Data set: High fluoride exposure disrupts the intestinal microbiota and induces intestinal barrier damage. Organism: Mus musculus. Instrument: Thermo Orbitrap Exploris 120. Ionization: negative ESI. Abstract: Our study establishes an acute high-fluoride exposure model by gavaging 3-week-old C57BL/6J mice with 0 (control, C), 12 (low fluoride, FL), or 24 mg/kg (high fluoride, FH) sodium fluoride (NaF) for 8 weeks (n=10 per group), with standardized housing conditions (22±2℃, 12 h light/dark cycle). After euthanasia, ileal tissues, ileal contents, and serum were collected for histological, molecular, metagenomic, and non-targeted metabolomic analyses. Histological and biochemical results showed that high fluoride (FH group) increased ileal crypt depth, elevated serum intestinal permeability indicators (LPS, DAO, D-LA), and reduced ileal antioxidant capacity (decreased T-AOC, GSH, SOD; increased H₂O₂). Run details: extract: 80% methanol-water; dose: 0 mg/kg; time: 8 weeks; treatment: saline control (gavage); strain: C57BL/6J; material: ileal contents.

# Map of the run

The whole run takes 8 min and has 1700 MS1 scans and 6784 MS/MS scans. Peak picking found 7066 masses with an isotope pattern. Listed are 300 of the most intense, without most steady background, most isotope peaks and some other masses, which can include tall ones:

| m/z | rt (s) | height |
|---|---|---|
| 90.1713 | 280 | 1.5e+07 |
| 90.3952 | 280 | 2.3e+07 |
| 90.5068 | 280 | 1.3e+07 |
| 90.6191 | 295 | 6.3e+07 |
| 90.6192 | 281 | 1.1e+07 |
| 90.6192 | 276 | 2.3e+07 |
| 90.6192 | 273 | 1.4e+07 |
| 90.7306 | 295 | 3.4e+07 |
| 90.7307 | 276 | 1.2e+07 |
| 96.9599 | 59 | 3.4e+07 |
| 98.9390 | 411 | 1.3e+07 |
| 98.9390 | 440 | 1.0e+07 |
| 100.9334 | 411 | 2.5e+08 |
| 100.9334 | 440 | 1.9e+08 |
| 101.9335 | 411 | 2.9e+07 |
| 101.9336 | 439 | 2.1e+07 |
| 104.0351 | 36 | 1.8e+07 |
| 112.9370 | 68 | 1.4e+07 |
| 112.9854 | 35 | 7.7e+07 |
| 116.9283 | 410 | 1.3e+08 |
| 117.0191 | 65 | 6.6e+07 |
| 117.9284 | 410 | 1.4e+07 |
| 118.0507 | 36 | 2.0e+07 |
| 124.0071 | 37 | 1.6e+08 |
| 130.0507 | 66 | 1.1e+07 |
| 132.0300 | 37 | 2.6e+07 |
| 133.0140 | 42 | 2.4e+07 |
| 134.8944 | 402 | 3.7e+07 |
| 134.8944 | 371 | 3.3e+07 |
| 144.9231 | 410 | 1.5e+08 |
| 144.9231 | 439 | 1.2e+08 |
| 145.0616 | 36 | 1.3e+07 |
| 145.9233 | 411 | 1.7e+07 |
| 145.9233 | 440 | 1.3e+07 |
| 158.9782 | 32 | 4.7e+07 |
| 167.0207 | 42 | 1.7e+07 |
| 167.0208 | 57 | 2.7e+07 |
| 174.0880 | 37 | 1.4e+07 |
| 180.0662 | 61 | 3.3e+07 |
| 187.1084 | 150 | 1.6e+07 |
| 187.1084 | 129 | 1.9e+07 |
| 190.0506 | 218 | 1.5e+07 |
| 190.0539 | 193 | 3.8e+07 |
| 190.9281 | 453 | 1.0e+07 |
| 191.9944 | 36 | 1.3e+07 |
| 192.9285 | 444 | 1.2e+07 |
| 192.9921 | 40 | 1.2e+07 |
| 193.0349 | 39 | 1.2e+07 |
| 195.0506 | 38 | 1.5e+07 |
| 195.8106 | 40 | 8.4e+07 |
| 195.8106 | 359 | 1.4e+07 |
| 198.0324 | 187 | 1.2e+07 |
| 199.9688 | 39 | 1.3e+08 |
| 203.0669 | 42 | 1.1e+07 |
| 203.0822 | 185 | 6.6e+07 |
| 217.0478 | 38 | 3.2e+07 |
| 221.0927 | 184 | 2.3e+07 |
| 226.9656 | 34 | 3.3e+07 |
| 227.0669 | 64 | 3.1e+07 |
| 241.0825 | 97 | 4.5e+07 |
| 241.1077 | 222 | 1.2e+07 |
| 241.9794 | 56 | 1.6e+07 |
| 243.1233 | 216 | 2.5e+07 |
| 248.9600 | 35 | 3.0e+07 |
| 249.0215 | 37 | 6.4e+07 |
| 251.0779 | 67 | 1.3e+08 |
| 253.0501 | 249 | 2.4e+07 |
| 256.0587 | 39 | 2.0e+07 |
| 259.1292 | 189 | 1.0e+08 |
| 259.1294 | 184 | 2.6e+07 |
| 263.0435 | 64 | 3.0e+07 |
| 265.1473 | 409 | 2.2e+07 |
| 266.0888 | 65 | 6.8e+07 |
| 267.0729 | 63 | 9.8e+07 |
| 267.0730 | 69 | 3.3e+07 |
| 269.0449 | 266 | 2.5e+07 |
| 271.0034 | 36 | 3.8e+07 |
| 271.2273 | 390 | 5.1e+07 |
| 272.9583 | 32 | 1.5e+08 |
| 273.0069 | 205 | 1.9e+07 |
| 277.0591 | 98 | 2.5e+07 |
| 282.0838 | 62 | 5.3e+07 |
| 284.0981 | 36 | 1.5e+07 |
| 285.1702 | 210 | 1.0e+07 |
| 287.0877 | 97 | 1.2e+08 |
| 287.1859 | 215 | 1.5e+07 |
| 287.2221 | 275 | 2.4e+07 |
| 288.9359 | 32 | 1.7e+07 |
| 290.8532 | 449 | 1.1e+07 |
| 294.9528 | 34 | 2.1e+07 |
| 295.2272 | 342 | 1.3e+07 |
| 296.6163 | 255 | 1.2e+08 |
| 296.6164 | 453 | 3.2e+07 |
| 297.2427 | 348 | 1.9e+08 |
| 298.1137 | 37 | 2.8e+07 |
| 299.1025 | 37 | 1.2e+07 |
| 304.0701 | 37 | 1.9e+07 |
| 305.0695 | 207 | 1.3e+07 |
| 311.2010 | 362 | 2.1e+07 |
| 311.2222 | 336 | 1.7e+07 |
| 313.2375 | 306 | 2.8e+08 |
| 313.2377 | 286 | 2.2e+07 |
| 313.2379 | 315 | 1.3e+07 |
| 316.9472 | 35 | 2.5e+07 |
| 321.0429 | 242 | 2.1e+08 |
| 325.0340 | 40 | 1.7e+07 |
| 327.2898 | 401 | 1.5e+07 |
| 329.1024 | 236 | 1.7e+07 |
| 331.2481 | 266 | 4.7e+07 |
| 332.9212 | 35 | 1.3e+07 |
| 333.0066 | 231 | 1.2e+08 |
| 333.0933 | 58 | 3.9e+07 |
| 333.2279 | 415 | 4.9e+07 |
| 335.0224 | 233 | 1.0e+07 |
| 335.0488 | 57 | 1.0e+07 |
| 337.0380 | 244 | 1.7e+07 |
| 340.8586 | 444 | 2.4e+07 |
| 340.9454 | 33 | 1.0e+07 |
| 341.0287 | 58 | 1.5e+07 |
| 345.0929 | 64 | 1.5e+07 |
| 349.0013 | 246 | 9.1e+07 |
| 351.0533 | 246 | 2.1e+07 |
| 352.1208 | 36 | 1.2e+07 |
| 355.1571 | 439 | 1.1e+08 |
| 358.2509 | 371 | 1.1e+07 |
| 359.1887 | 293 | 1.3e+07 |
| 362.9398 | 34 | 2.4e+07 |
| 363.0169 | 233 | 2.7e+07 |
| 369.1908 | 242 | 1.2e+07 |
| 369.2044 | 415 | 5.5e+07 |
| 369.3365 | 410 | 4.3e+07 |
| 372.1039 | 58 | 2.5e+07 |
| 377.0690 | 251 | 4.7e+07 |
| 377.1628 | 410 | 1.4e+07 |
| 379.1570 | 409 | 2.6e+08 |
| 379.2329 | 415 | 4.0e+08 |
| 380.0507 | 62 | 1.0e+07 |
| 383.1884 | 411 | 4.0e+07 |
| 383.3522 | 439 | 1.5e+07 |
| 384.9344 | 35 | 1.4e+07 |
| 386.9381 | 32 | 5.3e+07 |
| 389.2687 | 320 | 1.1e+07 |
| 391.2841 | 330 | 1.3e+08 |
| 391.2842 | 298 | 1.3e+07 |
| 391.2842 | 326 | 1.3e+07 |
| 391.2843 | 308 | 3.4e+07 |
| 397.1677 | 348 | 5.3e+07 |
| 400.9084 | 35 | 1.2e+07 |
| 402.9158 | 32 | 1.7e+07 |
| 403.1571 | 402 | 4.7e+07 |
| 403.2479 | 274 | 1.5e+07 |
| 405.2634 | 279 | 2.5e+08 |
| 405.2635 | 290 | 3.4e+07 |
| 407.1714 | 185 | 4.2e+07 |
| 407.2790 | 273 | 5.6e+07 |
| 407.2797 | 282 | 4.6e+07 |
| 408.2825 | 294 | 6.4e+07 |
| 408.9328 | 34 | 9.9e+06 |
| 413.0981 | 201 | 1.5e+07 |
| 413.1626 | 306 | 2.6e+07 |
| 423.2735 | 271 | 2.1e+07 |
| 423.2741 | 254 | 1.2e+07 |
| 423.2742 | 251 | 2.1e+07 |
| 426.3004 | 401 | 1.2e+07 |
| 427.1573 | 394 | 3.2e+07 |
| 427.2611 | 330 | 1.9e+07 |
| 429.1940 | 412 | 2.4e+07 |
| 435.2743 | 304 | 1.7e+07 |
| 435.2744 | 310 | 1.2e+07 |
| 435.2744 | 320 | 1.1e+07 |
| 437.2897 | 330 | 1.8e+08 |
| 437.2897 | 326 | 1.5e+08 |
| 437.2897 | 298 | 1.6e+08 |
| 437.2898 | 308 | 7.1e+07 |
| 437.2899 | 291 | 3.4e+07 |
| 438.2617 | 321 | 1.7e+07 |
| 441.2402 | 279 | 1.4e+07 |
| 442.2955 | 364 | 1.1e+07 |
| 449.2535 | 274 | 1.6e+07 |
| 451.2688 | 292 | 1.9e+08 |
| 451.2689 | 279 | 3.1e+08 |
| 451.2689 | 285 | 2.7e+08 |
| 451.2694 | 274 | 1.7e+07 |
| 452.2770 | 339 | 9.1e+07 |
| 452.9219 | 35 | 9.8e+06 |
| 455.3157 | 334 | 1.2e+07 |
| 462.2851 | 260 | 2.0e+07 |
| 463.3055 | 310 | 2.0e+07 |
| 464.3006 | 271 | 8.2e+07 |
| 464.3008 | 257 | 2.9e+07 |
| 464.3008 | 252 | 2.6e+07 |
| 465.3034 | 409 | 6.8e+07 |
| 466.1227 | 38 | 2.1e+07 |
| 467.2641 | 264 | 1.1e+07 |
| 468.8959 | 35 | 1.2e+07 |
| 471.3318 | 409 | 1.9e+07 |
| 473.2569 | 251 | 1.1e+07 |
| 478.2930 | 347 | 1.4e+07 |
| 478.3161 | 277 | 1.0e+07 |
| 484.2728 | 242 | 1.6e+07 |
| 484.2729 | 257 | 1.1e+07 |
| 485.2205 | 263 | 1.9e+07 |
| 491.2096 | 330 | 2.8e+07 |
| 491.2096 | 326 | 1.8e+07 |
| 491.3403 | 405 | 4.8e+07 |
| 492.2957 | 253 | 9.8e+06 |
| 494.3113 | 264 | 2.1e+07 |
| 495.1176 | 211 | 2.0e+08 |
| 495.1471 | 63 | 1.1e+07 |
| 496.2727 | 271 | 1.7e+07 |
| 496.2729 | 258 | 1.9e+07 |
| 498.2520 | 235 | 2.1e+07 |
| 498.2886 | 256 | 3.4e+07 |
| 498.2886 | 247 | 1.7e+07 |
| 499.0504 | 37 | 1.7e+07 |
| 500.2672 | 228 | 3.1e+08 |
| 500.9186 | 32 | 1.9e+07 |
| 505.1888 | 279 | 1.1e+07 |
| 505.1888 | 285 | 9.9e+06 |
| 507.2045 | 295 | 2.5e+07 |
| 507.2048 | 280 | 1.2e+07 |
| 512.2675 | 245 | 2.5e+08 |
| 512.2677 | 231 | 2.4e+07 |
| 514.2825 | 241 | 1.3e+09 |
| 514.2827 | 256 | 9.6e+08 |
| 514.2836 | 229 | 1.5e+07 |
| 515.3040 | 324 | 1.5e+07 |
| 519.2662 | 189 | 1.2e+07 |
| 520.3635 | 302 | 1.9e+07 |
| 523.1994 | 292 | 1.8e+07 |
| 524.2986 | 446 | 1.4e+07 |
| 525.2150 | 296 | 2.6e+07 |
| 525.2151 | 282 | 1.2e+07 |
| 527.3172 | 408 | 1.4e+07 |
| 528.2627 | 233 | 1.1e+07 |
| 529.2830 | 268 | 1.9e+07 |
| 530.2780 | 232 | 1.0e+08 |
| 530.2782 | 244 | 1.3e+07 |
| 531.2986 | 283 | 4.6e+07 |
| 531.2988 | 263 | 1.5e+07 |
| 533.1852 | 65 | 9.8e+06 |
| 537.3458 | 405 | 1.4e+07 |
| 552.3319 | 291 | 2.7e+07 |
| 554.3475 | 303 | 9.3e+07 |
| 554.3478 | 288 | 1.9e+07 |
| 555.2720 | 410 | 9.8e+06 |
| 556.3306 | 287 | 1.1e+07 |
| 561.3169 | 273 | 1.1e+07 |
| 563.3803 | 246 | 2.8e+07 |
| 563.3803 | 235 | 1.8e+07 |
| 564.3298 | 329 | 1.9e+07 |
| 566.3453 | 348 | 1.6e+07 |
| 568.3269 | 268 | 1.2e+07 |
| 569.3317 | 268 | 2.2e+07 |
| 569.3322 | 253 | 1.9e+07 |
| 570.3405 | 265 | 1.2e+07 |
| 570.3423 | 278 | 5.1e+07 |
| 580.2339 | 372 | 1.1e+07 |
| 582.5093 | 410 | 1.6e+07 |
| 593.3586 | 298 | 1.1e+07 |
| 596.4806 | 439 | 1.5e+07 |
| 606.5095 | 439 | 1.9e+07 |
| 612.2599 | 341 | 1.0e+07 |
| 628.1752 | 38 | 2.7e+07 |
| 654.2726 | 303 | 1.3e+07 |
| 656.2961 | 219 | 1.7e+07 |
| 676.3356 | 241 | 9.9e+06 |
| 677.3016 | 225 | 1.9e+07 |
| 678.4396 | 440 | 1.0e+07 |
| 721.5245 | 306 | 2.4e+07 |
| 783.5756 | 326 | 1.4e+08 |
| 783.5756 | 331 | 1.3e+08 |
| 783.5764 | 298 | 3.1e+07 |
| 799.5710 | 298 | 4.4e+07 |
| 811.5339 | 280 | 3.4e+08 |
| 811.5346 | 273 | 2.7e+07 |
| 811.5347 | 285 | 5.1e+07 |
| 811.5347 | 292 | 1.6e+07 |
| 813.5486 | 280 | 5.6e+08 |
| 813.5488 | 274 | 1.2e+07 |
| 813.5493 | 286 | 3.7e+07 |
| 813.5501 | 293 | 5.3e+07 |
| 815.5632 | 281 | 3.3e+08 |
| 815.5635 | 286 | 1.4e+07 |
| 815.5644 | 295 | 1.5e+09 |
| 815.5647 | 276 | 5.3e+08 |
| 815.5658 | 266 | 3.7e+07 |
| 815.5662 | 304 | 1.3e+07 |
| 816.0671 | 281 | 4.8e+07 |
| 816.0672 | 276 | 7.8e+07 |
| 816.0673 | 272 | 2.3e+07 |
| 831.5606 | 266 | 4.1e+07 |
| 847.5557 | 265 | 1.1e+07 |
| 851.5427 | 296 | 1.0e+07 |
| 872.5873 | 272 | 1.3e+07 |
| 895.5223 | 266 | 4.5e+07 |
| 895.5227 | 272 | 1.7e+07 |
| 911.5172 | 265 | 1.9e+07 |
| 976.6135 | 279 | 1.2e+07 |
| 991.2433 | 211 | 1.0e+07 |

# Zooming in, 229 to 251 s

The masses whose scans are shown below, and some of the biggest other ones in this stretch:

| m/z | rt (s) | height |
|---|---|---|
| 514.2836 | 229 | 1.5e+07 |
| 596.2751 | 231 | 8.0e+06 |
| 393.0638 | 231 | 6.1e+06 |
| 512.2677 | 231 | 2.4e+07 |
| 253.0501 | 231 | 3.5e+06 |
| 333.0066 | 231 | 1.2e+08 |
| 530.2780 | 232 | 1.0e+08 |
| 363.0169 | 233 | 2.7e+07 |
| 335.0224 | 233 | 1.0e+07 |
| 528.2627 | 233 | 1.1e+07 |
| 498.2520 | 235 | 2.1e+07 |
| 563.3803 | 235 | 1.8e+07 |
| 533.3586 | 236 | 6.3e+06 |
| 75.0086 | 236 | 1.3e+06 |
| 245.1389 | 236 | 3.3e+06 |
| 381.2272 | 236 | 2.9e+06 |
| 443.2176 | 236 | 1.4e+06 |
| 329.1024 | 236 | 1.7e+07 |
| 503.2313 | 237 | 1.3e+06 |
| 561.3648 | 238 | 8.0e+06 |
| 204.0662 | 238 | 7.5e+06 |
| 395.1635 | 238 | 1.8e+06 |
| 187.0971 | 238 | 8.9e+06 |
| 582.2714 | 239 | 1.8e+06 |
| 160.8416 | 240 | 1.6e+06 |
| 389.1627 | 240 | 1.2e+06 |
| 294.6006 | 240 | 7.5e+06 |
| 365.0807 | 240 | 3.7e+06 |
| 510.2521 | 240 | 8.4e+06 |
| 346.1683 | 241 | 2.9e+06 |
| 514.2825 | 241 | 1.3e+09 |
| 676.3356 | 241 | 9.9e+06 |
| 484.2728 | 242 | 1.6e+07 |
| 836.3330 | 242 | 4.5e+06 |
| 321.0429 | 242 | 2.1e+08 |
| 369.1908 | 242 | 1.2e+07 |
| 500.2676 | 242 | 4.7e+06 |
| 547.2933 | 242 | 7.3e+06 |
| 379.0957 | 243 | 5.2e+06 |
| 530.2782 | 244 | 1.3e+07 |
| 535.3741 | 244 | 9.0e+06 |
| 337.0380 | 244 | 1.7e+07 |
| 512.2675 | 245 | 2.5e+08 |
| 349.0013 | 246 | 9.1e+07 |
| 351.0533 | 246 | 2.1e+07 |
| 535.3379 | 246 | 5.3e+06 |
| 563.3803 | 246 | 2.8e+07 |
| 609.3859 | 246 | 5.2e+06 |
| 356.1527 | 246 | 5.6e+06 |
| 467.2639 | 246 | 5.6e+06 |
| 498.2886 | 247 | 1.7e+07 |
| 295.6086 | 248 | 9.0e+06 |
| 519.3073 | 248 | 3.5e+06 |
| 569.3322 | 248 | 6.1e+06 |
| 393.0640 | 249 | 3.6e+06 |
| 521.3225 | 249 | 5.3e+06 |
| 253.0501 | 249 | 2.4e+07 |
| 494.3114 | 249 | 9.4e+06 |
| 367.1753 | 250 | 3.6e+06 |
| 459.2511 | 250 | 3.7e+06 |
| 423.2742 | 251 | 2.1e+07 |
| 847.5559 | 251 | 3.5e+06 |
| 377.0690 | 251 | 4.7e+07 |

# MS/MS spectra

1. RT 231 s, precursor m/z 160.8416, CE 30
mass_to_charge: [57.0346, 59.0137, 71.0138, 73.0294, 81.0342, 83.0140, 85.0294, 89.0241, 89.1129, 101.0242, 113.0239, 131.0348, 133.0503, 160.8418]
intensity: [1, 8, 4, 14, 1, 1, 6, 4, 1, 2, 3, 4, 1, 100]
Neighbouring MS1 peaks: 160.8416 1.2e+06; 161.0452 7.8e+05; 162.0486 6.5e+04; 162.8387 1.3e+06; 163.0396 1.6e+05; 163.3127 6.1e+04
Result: No confident formula. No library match.

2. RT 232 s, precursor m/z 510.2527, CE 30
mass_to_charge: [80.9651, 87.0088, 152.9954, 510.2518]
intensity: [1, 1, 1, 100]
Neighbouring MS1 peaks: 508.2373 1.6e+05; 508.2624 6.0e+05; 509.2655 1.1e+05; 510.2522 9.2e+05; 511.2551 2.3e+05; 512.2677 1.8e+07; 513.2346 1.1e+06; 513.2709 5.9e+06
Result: Tentative composition C26H40NO7S-. This ion alone may not settle the call. Estimated probability 0.60.
Assigned peaks:
  510.2518 C26H40NO7S- (precursor)
  87.0088 C3H3O3-
  80.9651 HO3S-

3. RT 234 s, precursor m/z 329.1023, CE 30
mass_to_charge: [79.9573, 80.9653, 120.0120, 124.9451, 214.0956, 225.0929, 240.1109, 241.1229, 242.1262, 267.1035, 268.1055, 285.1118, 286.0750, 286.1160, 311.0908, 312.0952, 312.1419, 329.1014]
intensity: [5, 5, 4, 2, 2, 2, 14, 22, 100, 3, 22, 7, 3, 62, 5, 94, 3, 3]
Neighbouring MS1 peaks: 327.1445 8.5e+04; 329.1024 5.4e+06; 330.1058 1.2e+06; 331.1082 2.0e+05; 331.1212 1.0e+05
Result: The ion is C18H17O6-. This scan alone may not settle the call. Much of the strong signal is not assigned to this ion.

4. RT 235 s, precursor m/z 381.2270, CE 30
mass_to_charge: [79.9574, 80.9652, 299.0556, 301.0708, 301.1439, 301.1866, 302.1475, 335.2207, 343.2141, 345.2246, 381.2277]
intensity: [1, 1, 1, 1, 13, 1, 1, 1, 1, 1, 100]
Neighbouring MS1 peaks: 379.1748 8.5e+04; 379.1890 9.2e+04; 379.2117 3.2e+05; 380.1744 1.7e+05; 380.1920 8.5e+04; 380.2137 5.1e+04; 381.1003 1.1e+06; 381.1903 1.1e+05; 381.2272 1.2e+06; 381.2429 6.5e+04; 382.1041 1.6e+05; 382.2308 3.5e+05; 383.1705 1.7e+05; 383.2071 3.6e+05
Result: Formula candidates: C21H33O6- 0.47. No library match. The spectrum may be mixed.

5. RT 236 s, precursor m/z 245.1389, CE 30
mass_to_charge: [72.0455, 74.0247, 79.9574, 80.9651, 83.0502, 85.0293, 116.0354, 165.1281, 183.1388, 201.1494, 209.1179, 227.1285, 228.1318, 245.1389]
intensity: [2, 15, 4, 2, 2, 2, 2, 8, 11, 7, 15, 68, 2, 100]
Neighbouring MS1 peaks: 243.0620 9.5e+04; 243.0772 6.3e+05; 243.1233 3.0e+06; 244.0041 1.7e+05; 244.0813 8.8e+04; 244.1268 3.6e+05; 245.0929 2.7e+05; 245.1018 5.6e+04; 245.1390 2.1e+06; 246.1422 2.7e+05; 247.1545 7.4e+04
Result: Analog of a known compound (NC(CCCCCC(=O)O)CCCCC(=O)O); mass difference +0.9840, +O -HN. So [M-H]- of C12H22O5. The link is tentative.
Assigned peaks:
  245.1389 C12H21O5- (precursor)
  227.1285 C12H19O4- (loss of H2O)
  209.1179 C12H17O3- (loss of 2 H2O)
  201.1494 C11H21O3- (loss of CO2)
  183.1388 C11H19O2- (loss of CH2O3)
  165.1281 C11H17O- (loss of CH4O4)
  83.0502 C5H7O-

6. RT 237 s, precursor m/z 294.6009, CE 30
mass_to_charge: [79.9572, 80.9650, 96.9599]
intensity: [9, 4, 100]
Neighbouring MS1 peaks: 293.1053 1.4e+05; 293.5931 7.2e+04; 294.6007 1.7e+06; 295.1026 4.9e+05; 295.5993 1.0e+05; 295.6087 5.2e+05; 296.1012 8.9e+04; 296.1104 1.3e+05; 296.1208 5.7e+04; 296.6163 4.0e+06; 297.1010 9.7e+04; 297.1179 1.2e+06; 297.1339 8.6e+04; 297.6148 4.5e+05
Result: Likely multiply charged ion. This ion alone may not settle the call. Estimated probability 0.90.

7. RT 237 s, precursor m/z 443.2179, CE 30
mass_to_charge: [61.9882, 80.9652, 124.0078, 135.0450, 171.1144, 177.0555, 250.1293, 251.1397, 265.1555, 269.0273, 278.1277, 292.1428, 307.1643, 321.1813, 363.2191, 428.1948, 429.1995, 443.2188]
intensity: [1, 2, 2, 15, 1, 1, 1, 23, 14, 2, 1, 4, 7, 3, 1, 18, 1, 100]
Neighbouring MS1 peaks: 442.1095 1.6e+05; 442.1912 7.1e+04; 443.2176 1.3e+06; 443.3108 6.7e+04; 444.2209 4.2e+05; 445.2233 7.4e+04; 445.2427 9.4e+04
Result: [M-H]- of C24H32N2O6; a weak lead is JBIR-94, COc1cc(CCC(=O)NCCCCNC(=O)CCc2ccc(O)c(OC)c2)ccc1O or something close to it. Estimated probability 0.52.
Possible structures for C24H32N2O6 [M-H]- (probability):
  JBIR-94, COc1cc(CCC(=O)NCCCCNC(=O)CCc2ccc(O)c(OC)c2)ccc1O: 0.41
  COc1ccc(CCC(=O)NCCCCNC(=O)CCc2ccc(OC)c(O)c2)cc1O (in silico): 0.04
  something else: 0.55
Assigned peaks:
  443.2188 C24H31N2O6- (precursor)
  428.1948 C23H28N2O6-•
  321.1813 C17H25N2O4-
  292.1428 C15H20N2O4-•
  265.1555 C14H21N2O3-
  251.1397 C13H19N2O3-
  177.0555 C10H9O3-
  135.0450 C8H7O2-

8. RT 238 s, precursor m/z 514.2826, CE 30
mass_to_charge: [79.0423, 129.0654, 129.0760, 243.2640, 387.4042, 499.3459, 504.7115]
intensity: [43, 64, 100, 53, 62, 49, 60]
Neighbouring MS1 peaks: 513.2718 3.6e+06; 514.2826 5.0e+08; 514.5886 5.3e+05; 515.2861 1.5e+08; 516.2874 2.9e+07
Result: Tentative composition C26H44NO7S-. This scan alone may not settle the call. Much of the strong signal is not assigned to this ion.

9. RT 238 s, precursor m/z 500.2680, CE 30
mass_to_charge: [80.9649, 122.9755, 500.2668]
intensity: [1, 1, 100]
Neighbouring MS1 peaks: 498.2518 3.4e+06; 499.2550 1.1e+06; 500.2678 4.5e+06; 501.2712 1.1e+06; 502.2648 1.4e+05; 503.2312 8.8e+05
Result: Tentative composition C25H42NO7S-. Estimated probability 0.69.
Assigned peaks:
  500.2668 C25H42NO7S- (precursor)
  122.9755 C2H3O4S-
  80.9649 HO3S-

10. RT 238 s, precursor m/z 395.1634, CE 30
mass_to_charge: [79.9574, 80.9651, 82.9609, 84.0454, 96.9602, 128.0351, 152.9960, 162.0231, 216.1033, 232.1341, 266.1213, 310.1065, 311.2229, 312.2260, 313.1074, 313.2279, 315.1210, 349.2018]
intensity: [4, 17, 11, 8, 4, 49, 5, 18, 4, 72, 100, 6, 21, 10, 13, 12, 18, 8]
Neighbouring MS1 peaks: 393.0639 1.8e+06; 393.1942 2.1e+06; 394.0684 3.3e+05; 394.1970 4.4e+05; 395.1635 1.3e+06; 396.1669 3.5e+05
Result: Precursor loses C5H7NO3 to 266.1213. No confident formula. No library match.

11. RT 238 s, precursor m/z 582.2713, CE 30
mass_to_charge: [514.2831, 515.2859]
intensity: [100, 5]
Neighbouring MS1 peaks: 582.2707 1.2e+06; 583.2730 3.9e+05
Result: [M-H+HCOONa]- of C26H45NO7S; a weak lead is Taurocholic acid, CC(CCC(=O)NCCS(=O)(=O)O)C1CCC2C3C(O)CC4CC(O)CCC4(C)C3CC(O)C12C or something close to it. This ion alone may not settle the call. Estimated probability 0.56.
Assigned peaks:
  514.2831 C26H44NO7S- (loss of CHNaO2)

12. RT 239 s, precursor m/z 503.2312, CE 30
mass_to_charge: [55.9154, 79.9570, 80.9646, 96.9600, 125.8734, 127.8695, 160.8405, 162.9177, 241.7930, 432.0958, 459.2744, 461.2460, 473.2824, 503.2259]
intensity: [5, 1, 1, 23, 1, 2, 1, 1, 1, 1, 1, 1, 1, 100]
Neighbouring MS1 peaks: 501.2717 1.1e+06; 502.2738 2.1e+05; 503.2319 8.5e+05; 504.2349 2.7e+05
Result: Formula candidates: C24H39O9S- 0.22. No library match.

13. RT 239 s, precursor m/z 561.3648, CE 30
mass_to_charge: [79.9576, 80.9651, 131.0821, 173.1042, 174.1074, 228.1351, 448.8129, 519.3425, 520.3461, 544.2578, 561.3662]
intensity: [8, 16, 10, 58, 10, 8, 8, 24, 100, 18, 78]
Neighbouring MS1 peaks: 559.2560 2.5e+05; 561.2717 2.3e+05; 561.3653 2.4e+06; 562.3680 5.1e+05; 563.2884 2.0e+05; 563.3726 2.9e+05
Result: Ion C30H49N4O6-, likely [M-H]- of C30H50N4O6; structure open.

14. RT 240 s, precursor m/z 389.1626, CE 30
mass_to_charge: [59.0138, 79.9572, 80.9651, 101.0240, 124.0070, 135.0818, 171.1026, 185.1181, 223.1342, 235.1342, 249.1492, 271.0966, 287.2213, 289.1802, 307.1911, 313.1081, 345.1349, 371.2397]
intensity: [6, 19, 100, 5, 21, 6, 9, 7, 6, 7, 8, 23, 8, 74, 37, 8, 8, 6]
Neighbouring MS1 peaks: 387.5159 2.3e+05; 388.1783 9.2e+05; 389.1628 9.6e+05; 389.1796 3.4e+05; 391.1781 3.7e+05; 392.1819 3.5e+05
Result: Formula candidates: C18H29O7S- 0.16. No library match.

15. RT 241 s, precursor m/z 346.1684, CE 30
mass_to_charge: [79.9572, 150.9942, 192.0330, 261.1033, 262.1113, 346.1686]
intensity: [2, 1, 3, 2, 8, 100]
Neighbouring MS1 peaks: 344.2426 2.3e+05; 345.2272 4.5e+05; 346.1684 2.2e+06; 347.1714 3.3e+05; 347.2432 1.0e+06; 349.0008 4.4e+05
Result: Formula candidates: C16H28NO5S- 0.77. Top candidate: [M-H]- of C16H29NO5S. If C16H28NO5S-: assigned ions: 262.1113 C11H20NO4S-, 192.0330 C6H10NO4S-. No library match.

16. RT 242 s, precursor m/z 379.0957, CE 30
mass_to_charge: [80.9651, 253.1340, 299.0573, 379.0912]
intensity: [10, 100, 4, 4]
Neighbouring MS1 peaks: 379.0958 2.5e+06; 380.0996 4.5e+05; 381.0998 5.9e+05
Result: Formula candidates: C17H19N2O6S- 0.23. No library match.

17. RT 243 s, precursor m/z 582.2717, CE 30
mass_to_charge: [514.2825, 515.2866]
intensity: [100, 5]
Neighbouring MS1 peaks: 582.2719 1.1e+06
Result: Tentative composition C27H45NNaO9S-. This ion alone may not settle the call. Estimated probability 0.52.

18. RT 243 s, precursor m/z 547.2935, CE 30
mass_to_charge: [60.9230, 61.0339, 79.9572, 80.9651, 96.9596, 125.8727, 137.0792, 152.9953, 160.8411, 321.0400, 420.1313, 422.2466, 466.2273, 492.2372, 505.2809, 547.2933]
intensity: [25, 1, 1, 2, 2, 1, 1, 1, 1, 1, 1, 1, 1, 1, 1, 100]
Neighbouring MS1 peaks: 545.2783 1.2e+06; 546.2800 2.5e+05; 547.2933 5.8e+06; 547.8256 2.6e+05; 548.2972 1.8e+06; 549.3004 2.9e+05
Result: Tentative composition C27H49O7P2-. This scan alone may not settle the call.

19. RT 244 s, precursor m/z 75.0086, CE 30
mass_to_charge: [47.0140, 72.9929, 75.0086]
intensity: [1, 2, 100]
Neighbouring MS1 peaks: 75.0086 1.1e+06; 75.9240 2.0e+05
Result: The ion is C2H3O3-. This scan alone may not settle the call.

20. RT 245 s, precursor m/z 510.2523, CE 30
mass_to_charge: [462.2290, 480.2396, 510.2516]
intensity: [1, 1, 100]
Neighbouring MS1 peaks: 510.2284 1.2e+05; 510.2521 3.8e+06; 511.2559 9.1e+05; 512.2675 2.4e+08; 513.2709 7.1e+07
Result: Tentative composition C26H40NO7S-. This ion alone may not settle the call.

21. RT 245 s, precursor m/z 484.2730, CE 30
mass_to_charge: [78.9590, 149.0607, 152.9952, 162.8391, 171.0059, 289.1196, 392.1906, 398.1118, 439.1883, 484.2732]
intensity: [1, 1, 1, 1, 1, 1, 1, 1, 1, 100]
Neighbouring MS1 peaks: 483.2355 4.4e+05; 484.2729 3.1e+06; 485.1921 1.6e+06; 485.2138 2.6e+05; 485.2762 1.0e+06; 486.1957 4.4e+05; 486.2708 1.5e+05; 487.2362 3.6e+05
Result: Tentative composition C25H42NO6S-. This ion alone may not settle the call.

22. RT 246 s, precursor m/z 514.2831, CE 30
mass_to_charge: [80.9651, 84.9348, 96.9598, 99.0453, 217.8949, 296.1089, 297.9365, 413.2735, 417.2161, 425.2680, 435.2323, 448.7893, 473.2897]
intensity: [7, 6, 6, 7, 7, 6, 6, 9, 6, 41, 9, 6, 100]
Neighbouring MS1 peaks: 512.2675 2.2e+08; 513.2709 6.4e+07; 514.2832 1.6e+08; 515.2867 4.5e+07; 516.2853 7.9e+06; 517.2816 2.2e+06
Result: Appears at about the same time as scan 11, and together they fit one molecule, C26H45NO7S, as [M-H+HCOONa]- there and [M-H]- here. The ion is then C26H44NO7S-.

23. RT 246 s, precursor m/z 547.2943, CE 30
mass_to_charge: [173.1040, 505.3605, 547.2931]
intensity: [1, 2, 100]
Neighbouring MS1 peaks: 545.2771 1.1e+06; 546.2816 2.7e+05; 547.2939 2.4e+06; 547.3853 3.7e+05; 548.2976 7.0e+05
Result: Tentative composition C27H49O7P2-. This scan alone may not settle the call.

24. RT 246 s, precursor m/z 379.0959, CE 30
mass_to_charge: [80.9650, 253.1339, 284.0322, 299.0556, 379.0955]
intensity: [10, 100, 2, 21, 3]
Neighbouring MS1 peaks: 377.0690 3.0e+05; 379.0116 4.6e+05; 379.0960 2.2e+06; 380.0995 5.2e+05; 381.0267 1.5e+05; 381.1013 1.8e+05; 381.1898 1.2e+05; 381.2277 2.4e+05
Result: Formula candidates: C17H19N2O6S- 0.85. Top candidate: [M-H]- of C17H20N2O6S. If C17H19N2O6S-: assigned ions: 299.0556 C16H11O6-, 253.1339 C16H17N2O-, 80.9650 HO3S-. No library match.

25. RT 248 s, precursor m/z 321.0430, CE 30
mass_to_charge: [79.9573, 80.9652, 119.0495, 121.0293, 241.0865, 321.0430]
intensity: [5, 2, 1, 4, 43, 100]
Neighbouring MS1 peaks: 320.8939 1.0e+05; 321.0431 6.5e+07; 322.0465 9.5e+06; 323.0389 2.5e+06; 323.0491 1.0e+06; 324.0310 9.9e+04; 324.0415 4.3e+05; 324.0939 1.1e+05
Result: Ion C15H13O6S-, likely [M-H]- of C15H14O6S; structure open. Estimated probability 0.99.
Possible structures for C15H14O6S [M-H]- (probability):
  O=S(=O)(O)Oc1ccc(C2COc3cc(O)ccc3C2)cc1: 0.44
  O=S(=O)(O)Oc1ccc2c(c1)OCC(c1ccc(O)cc1)C2 (in silico): 0.03
  something else: 0.53
Assigned peaks:
  321.0430 C15H13O6S- (precursor)
  241.0865 C15H13O3- (loss of SO3)
  121.0293 C7H5O2-
  80.9652 HO3S-

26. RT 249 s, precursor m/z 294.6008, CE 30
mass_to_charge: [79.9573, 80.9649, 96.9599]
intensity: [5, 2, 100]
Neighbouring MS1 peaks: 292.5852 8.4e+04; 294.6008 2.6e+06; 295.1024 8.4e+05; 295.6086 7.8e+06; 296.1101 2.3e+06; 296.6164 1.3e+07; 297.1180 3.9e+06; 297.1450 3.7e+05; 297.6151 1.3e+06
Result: Likely inorganic or metal-containing ion. This scan alone may not settle the call. Estimated probability 0.78.

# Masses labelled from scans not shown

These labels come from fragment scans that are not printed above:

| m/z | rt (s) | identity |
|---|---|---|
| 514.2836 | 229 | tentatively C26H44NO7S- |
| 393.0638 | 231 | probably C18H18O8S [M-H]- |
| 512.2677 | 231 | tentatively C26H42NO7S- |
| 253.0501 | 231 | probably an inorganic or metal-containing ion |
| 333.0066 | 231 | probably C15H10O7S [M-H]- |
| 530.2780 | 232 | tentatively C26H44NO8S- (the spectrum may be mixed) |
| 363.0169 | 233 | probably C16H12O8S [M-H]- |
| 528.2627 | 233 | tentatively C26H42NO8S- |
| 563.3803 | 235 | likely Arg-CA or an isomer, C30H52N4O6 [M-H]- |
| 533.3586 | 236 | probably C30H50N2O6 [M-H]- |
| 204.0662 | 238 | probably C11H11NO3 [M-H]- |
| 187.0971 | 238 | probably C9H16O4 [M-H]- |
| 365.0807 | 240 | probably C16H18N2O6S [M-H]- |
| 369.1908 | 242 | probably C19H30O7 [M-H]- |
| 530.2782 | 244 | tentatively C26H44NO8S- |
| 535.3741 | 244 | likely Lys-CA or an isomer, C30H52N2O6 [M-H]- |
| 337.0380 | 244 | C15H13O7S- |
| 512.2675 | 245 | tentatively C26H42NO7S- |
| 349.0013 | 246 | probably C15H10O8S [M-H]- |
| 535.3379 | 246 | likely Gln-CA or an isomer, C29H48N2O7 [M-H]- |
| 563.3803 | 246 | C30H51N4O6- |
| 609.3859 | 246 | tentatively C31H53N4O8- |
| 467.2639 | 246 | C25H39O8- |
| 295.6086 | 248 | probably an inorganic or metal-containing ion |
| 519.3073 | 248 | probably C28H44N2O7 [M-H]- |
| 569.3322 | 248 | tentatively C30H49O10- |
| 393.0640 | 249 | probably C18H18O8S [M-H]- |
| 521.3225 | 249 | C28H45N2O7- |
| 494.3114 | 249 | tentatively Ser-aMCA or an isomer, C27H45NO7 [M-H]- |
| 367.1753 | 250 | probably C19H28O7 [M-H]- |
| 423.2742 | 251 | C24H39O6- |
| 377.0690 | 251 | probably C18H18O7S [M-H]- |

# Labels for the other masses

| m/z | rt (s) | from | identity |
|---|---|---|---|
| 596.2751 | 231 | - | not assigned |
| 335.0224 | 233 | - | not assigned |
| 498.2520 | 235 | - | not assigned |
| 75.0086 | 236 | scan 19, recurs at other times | probably C2H3O3- (perhaps background, or a peak's tail) |
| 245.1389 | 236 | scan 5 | probably C12H22O5 [M-H]- |
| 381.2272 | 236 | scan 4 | not assigned |
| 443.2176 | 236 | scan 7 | tentatively JBIR-94 or an isomer, C24H32N2O6 [M-H]- |
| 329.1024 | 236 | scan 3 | probably C18H17O6- (the spectrum may be mixed) |
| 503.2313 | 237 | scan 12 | not assigned |
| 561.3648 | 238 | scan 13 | probably C30H50N4O6 [M-H]- |
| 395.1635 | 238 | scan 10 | not assigned |
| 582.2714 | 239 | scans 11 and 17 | tentatively Taurocholic acid or an isomer, C26H45NO7S [M-H+HCOONa]- |
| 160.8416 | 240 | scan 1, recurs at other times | not assigned (perhaps background, or a peak's tail) |
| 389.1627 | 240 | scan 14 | not assigned |
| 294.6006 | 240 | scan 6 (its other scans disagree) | probably a multiply charged ion |
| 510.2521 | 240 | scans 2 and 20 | tentatively C26H40NO7S- |
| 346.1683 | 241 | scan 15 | not assigned |
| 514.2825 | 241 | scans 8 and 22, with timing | probably [M-H]- of the molecule that gives 582.2714 (tentatively Taurocholic acid or an isomer) |
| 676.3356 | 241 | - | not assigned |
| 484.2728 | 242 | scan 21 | tentatively C25H42NO6S- |
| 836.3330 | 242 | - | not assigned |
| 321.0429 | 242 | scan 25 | probably C15H14O6S [M-H]- |
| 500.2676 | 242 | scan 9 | tentatively C25H42NO7S- |
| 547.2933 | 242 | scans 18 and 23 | tentatively C27H49O7P2- |
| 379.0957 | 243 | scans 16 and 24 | not assigned |
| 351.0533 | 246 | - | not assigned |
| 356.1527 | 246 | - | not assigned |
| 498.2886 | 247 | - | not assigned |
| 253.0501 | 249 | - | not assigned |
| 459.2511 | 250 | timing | probably [M+Cl]- of the molecule that gives 423.2742 (C24H40O6) |
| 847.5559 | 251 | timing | probably [2M-H]- of the molecule that gives 423.2742 (C24H40O6) |

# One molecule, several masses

- At 239 s, 2 masses probably come from one molecule, tentatively Taurocholic acid or an isomer (C26H45NO7S): 582.2714 [M-H+HCOONa]- and 514.2825 [M-H]-.
- At 251 s, 3 masses probably come from one molecule, C24H40O6: 423.2742 [M-H]-, 459.2511 [M+Cl]- and 847.5559 [2M-H]-.